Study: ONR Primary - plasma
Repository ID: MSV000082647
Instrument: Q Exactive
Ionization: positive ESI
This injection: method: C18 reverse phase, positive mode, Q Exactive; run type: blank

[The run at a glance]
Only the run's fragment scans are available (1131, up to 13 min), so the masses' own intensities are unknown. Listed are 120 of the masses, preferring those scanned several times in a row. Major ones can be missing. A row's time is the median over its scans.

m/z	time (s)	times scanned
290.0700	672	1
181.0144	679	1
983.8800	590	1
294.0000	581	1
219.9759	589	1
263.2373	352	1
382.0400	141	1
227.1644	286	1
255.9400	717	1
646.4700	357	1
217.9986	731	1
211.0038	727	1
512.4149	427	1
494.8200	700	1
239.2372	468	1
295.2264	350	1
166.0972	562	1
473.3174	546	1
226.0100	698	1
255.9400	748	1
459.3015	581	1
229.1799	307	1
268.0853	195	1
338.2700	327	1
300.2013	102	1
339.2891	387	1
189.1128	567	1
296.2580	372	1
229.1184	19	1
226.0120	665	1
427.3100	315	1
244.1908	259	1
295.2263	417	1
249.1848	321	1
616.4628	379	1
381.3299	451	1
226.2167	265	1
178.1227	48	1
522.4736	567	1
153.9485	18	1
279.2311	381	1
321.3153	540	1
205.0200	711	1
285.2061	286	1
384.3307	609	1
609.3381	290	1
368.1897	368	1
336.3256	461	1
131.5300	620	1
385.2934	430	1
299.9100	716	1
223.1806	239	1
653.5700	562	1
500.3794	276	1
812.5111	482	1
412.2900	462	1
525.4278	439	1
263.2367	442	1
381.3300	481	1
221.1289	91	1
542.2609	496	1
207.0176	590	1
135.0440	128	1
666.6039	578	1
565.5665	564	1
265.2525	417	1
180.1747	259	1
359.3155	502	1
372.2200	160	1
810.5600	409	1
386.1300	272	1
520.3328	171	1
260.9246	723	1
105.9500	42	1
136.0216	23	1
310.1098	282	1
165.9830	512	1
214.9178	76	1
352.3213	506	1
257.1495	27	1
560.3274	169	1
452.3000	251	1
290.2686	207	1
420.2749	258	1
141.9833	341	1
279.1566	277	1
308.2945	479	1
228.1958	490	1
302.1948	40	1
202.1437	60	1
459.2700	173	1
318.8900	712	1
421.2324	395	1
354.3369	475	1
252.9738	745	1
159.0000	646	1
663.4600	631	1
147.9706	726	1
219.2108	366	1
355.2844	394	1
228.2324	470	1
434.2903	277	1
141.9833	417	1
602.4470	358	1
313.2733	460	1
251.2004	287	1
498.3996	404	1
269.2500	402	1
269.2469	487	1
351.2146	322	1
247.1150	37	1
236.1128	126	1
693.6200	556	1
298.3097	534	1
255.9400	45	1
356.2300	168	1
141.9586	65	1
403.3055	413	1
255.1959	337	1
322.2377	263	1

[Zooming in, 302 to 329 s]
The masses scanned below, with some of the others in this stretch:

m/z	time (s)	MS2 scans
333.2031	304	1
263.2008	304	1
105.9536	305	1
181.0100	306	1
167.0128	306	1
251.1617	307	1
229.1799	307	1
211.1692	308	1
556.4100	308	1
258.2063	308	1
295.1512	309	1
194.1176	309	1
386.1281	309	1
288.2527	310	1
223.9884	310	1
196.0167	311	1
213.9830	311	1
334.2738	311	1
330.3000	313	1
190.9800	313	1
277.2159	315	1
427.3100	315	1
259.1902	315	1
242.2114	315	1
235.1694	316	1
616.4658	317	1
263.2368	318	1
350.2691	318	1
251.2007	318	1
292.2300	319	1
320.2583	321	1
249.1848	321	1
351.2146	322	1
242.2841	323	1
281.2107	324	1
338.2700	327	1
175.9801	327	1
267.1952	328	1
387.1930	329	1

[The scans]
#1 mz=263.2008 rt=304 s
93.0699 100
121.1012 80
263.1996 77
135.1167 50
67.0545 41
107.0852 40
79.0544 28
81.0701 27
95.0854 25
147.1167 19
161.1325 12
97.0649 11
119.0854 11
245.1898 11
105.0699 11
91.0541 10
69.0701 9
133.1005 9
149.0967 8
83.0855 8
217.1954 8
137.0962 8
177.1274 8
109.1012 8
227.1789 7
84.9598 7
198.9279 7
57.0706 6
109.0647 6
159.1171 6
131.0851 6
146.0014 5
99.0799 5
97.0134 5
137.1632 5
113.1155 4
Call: A weak lead: FA 17:3;O, C17H28O3, [M+H-H2O]+.
Fragment ions: m/z 263.1996 C17H27O2+ precursor; m/z 245.1898 C17H25O+ loss of H2O; m/z 227.1789 C17H23+ loss of 2 H2O; m/z 217.1954 C16H25+ loss of CH2O2; m/z 177.1274 C12H17O+ loss of C5H10O; m/z 161.1325 C12H17+; m/z 159.1171 C12H15+; m/z 149.0967 C10H13O+; m/z 147.1167 C11H15+; m/z 137.0962 C9H13O+; m/z 135.1167 C10H15+; m/z 133.1005 C10H13+; m/z 131.0851 C10H11+; m/z 121.1012 C9H13+; m/z 119.0854 C9H11+; m/z 109.1012 C8H13+; m/z 109.0647 C7H9O+; m/z 107.0852 C8H11+; m/z 105.0699 C8H9+; m/z 99.0799 C6H11O+; m/z 97.0649 C6H9O+; m/z 95.0854 C7H11+; m/z 93.0699 C7H9+; m/z 91.0541 C7H7+; m/z 83.0855 C6H11+; m/z 81.0701 C6H9+; m/z 79.0544 C6H7+; m/z 69.0701 C5H9+; m/z 67.0545 C5H7+; m/z 57.0706 C4H9+

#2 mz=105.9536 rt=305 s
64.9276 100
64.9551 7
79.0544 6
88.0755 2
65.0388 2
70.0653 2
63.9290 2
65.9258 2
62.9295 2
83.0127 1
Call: Likely inorganic or metal-containing ion. A better scan would help confirm this.

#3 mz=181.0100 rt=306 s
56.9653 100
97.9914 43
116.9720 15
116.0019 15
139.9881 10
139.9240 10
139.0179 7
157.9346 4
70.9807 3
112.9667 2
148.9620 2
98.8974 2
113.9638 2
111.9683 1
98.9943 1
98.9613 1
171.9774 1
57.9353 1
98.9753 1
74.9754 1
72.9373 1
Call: Likely inorganic or metal-containing ion.

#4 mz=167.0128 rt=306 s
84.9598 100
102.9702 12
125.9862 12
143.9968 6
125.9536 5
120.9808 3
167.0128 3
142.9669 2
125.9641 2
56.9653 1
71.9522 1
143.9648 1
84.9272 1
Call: Likely inorganic or metal-containing ion.

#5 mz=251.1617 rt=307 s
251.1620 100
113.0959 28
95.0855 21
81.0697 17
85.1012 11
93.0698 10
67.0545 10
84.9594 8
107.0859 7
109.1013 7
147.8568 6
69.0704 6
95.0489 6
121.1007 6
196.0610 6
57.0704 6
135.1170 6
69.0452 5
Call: C13H24NaO3+; most likely C13H24O3 as [M+Na]+. No structure assigned. Another ion of the same compound would help confirm this.
Fragment ions: m/z 251.1620 C13H24NaO3+ precursor; m/z 135.1170 C10H15+; m/z 121.1007 C9H13+; m/z 113.0959 C7H13O+; m/z 109.1013 C8H13+; m/z 107.0859 C8H11+; m/z 95.0855 C7H11+; m/z 95.0489 C6H7O+; m/z 93.0698 C7H9+; m/z 85.1012 C6H13+; m/z 81.0697 C6H9+; m/z 69.0704 C5H9+; m/z 67.0545 C5H7+; m/z 57.0704 C4H9+

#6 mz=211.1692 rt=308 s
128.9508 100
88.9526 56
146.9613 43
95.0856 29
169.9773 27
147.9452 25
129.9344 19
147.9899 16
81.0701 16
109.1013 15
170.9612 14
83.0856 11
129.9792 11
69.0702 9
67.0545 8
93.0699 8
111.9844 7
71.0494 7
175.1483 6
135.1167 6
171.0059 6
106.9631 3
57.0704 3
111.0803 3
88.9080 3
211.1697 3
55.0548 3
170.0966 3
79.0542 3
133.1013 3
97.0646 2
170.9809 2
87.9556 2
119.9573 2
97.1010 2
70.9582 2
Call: Tentative composition C13H23O2+. Some main peaks are unassigned, so the spectrum may be mixed.

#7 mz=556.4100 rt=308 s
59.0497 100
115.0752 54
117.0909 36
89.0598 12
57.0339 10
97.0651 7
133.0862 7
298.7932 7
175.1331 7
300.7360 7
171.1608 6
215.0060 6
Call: Low-mass fragments fit 133.0862 C6H13O3+, 97.0651 C6H9O+, 89.0598 C4H9O2+, 59.0497 C3H7O+, 57.0339 C3H5O+. Formula candidates: C33H54N3O4+, score 0.32. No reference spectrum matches.

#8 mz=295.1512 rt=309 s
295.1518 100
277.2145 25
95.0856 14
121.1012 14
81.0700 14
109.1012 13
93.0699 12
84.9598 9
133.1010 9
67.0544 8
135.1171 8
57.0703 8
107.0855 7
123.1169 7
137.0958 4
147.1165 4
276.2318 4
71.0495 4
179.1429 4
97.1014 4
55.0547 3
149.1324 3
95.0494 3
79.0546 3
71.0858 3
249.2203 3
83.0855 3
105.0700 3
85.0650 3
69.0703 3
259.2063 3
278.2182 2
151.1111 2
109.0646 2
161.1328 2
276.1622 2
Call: Tentative composition C14H24NaO5+.
Fragment ions: m/z 295.1518 C14H24NaO5+ precursor; m/z 179.1429 C12H19O+; m/z 161.1328 C12H17+; m/z 151.1111 C10H15O+; m/z 149.1324 C11H17+; m/z 147.1165 C11H15+; m/z 137.0958 C9H13O+; m/z 135.1171 C10H15+; m/z 133.1010 C10H13+; m/z 123.1169 C9H15+; m/z 121.1012 C9H13+; m/z 109.1012 C8H13+; m/z 109.0646 C7H9O+; m/z 107.0855 C8H11+; m/z 105.0700 C8H9+; m/z 97.1014 C7H13+; m/z 95.0856 C7H11+; m/z 95.0494 C6H7O+; m/z 93.0699 C7H9+; m/z 85.0650 C5H9O+; m/z 83.0855 C6H11+; m/z 81.0700 C6H9+; m/z 79.0546 C6H7+; m/z 71.0858 C5H11+; m/z 71.0495 C4H7O+; m/z 69.0703 C5H9+; m/z 67.0544 C5H7+; m/z 57.0703 C4H9+; m/z 55.0547 C4H7+

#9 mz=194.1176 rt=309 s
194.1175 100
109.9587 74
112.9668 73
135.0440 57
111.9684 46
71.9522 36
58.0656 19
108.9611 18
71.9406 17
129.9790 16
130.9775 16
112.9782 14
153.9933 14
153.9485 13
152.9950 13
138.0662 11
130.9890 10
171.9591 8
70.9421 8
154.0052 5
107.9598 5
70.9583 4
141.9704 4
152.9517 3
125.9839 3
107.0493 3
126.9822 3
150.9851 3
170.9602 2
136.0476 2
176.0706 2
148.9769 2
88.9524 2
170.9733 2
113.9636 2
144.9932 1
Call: Ion formula C11H16NO2+; adduct and structure open. A better scan would help confirm this. Some main peaks are unassigned, so the spectrum may be mixed.

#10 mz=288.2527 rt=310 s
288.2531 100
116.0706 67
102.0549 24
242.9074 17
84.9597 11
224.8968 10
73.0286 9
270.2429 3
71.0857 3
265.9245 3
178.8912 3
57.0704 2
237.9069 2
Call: [M+H]+ of C16H33NO3; a weak lead is 2-(dodecylamino)-3-hydroxybutanoic acid, CCCCCCCCCCCCNC(C(=O)O)C(C)O or something close to it.
Fragment ions: m/z 288.2531 C16H34NO3+ precursor; m/z 270.2429 C16H32NO2+ loss of H2O; m/z 116.0706 C5H10NO2+; m/z 102.0549 C4H8NO2+; m/z 73.0286 C3H5O2+; m/z 71.0857 C5H11+

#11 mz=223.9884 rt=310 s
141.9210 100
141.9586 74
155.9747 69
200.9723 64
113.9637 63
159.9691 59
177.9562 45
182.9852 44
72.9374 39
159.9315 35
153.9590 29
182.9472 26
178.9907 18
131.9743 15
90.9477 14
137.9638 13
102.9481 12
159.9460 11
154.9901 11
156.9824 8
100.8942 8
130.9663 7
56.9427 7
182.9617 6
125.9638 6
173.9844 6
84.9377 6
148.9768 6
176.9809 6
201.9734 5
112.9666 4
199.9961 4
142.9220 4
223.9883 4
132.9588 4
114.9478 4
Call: Likely inorganic or metal-containing ion.

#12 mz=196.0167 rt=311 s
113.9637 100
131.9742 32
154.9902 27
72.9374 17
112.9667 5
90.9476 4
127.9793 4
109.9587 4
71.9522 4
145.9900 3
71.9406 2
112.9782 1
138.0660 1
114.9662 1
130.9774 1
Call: Likely inorganic or metal-containing ion.

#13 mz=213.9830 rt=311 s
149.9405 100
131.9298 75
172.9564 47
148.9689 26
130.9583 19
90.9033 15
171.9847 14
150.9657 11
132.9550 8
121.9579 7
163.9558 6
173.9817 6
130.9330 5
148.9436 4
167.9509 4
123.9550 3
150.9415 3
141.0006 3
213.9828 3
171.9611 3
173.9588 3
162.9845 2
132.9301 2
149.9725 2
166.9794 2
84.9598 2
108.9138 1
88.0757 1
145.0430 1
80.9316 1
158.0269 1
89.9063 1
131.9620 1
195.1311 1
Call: Likely inorganic or metal-containing ion.

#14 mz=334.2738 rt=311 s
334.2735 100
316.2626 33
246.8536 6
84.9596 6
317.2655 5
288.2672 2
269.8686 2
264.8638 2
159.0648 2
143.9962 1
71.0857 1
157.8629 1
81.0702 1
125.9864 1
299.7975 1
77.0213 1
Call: Mass differences fit H2O to 316.2626. Formula candidates: C21H36NO2+, score 0.89. Top candidate: [M+H]+ of C21H35NO2. Assuming C21H36NO2+: assigned ions: 316.2626 C21H34NO+, 71.0857 C5H11+. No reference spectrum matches.

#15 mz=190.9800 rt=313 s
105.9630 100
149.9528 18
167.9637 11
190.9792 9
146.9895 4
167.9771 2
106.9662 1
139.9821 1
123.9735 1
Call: Likely inorganic or metal-containing ion.

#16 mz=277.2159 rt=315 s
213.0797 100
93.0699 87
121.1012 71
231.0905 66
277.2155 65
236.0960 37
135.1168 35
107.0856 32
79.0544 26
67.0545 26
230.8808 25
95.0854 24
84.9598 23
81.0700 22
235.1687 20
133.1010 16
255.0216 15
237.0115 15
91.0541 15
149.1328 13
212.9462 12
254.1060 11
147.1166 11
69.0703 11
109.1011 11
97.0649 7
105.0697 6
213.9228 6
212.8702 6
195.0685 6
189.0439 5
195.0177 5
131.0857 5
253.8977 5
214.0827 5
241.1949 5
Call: Tentative composition C18H29O2+. A better scan would help confirm this.
Fragment ions: m/z 277.2155 C18H29O2+ precursor; m/z 241.1949 C18H25+ loss of 2 H2O; m/z 235.1687 C15H23O2+ loss of C3H6; m/z 149.1328 C11H17+; m/z 147.1166 C11H15+; m/z 135.1168 C10H15+; m/z 133.1010 C10H13+; m/z 131.0857 C10H11+; m/z 121.1012 C9H13+; m/z 109.1011 C8H13+; m/z 107.0856 C8H11+; m/z 105.0697 C8H9+; m/z 97.0649 C6H9O+; m/z 95.0854 C7H11+; m/z 93.0699 C7H9+; m/z 91.0541 C7H7+; m/z 81.0700 C6H9+; m/z 79.0544 C6H7+; m/z 69.0703 C5H9+; m/z 67.0545 C5H7+

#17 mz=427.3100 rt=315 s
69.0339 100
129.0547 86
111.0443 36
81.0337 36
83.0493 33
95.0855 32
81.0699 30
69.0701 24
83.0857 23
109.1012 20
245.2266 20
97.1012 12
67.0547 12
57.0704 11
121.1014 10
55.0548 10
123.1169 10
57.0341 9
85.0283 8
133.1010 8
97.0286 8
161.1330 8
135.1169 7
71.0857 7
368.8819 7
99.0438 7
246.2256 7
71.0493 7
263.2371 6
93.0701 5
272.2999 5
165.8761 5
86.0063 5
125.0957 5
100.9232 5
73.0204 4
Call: Low-mass fragments fit 161.1330 C12H17+, 135.1169 C10H15+, 133.1010 C10H13+, 129.0547 C6H9O3+, 123.1169 C9H15+, 121.1014 C9H13+, 111.0443 C6H7O2+, 109.1012 C8H13+, 97.1012 C7H13+, 97.0286 C5H5O2+, 95.0855 C7H11+, 93.0701 C7H9+, 85.0283 C4H5O2+, 83.0857 C6H11+, 83.0493 C5H7O+, 81.0699 C6H9+, 81.0337 C5H5O+, 71.0857 C5H11+, 71.0493 C4H7O+, 69.0701 C5H9+, 69.0339 C4H5O+, 67.0547 C5H7+, 57.0704 C4H9+, 57.0341 C3H5O+, 55.0548 C4H7+. Formula: undetermined. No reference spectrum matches.

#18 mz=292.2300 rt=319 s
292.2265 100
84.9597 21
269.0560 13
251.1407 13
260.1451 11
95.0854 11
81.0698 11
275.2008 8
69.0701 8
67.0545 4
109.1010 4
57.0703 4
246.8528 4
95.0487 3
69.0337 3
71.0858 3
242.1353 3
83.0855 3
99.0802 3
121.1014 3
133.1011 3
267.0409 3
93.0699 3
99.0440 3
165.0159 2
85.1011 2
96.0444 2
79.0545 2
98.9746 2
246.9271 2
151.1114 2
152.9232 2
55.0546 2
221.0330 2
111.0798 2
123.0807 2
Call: Low-mass fragments fit 85.1011 C6H13+, 83.0855 C6H11+, 81.0698 C6H9+, 79.0545 C6H7+, 71.0858 C5H11+, 69.0701 C5H9+, 69.0337 C4H5O+, 67.0545 C5H7+, 57.0703 C4H9+, 55.0546 C4H7+. Formula: undetermined. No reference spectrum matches.

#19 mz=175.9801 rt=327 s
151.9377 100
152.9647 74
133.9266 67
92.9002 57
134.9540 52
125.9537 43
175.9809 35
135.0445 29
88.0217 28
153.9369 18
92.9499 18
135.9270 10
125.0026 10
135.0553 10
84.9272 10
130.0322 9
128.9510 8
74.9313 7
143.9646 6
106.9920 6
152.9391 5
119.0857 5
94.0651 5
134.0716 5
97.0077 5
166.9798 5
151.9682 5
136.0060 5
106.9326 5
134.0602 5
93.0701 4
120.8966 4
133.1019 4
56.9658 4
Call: Likely inorganic or metal-containing ion.

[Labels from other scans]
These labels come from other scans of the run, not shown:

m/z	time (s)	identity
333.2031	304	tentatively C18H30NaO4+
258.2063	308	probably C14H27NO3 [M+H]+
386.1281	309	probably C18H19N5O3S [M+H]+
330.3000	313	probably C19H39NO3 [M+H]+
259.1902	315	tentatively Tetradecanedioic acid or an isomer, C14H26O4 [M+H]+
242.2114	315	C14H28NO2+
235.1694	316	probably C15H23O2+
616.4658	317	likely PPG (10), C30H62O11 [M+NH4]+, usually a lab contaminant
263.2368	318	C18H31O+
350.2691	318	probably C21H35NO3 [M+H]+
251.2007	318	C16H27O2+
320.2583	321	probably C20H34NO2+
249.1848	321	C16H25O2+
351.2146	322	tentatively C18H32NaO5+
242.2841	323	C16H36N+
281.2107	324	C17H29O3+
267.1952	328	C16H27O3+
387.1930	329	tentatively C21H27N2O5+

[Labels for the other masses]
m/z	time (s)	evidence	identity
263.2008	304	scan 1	tentatively FA 17:3;O, C17H28O3 [M+H-H2O]+
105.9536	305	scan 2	probably an inorganic or metal-containing ion
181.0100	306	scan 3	probably an inorganic or metal-containing ion
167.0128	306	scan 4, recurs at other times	probably an inorganic or metal-containing ion (perhaps background, or a peak's tail)
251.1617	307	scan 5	probably C13H24O3 [M+Na]+
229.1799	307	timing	probably [M+H]+ of the molecule that gives 251.1617 (C13H24O3)
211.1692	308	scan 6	tentatively C13H23O2+ (the spectrum may be mixed)
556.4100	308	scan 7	unknown
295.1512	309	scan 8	tentatively C14H24NaO5+
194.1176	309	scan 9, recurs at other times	probably C11H16NO2+ (the spectrum may be mixed) (perhaps background, or a peak's tail)
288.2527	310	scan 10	tentatively 2-(dodecylamino)-3-hydroxybutanoic acid or an isomer, C16H33NO3 [M+H]+
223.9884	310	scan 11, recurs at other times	probably an inorganic or metal-containing ion (perhaps background, or a peak's tail)
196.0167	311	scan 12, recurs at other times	probably an inorganic or metal-containing ion (perhaps background, or a peak's tail)
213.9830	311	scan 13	probably an inorganic or metal-containing ion
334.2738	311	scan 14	unknown
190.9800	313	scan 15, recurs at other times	probably an inorganic or metal-containing ion (perhaps background, or a peak's tail)
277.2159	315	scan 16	tentatively C18H29O2+
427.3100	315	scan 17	unknown
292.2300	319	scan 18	unknown
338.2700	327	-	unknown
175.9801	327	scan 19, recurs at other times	probably an inorganic or metal-containing ion (perhaps background, or a peak's tail)

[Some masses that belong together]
- At 307 s, 2 masses probably come from one molecule, C13H24O3: 251.1617 [M+Na]+ and 229.1799 [M+H]+.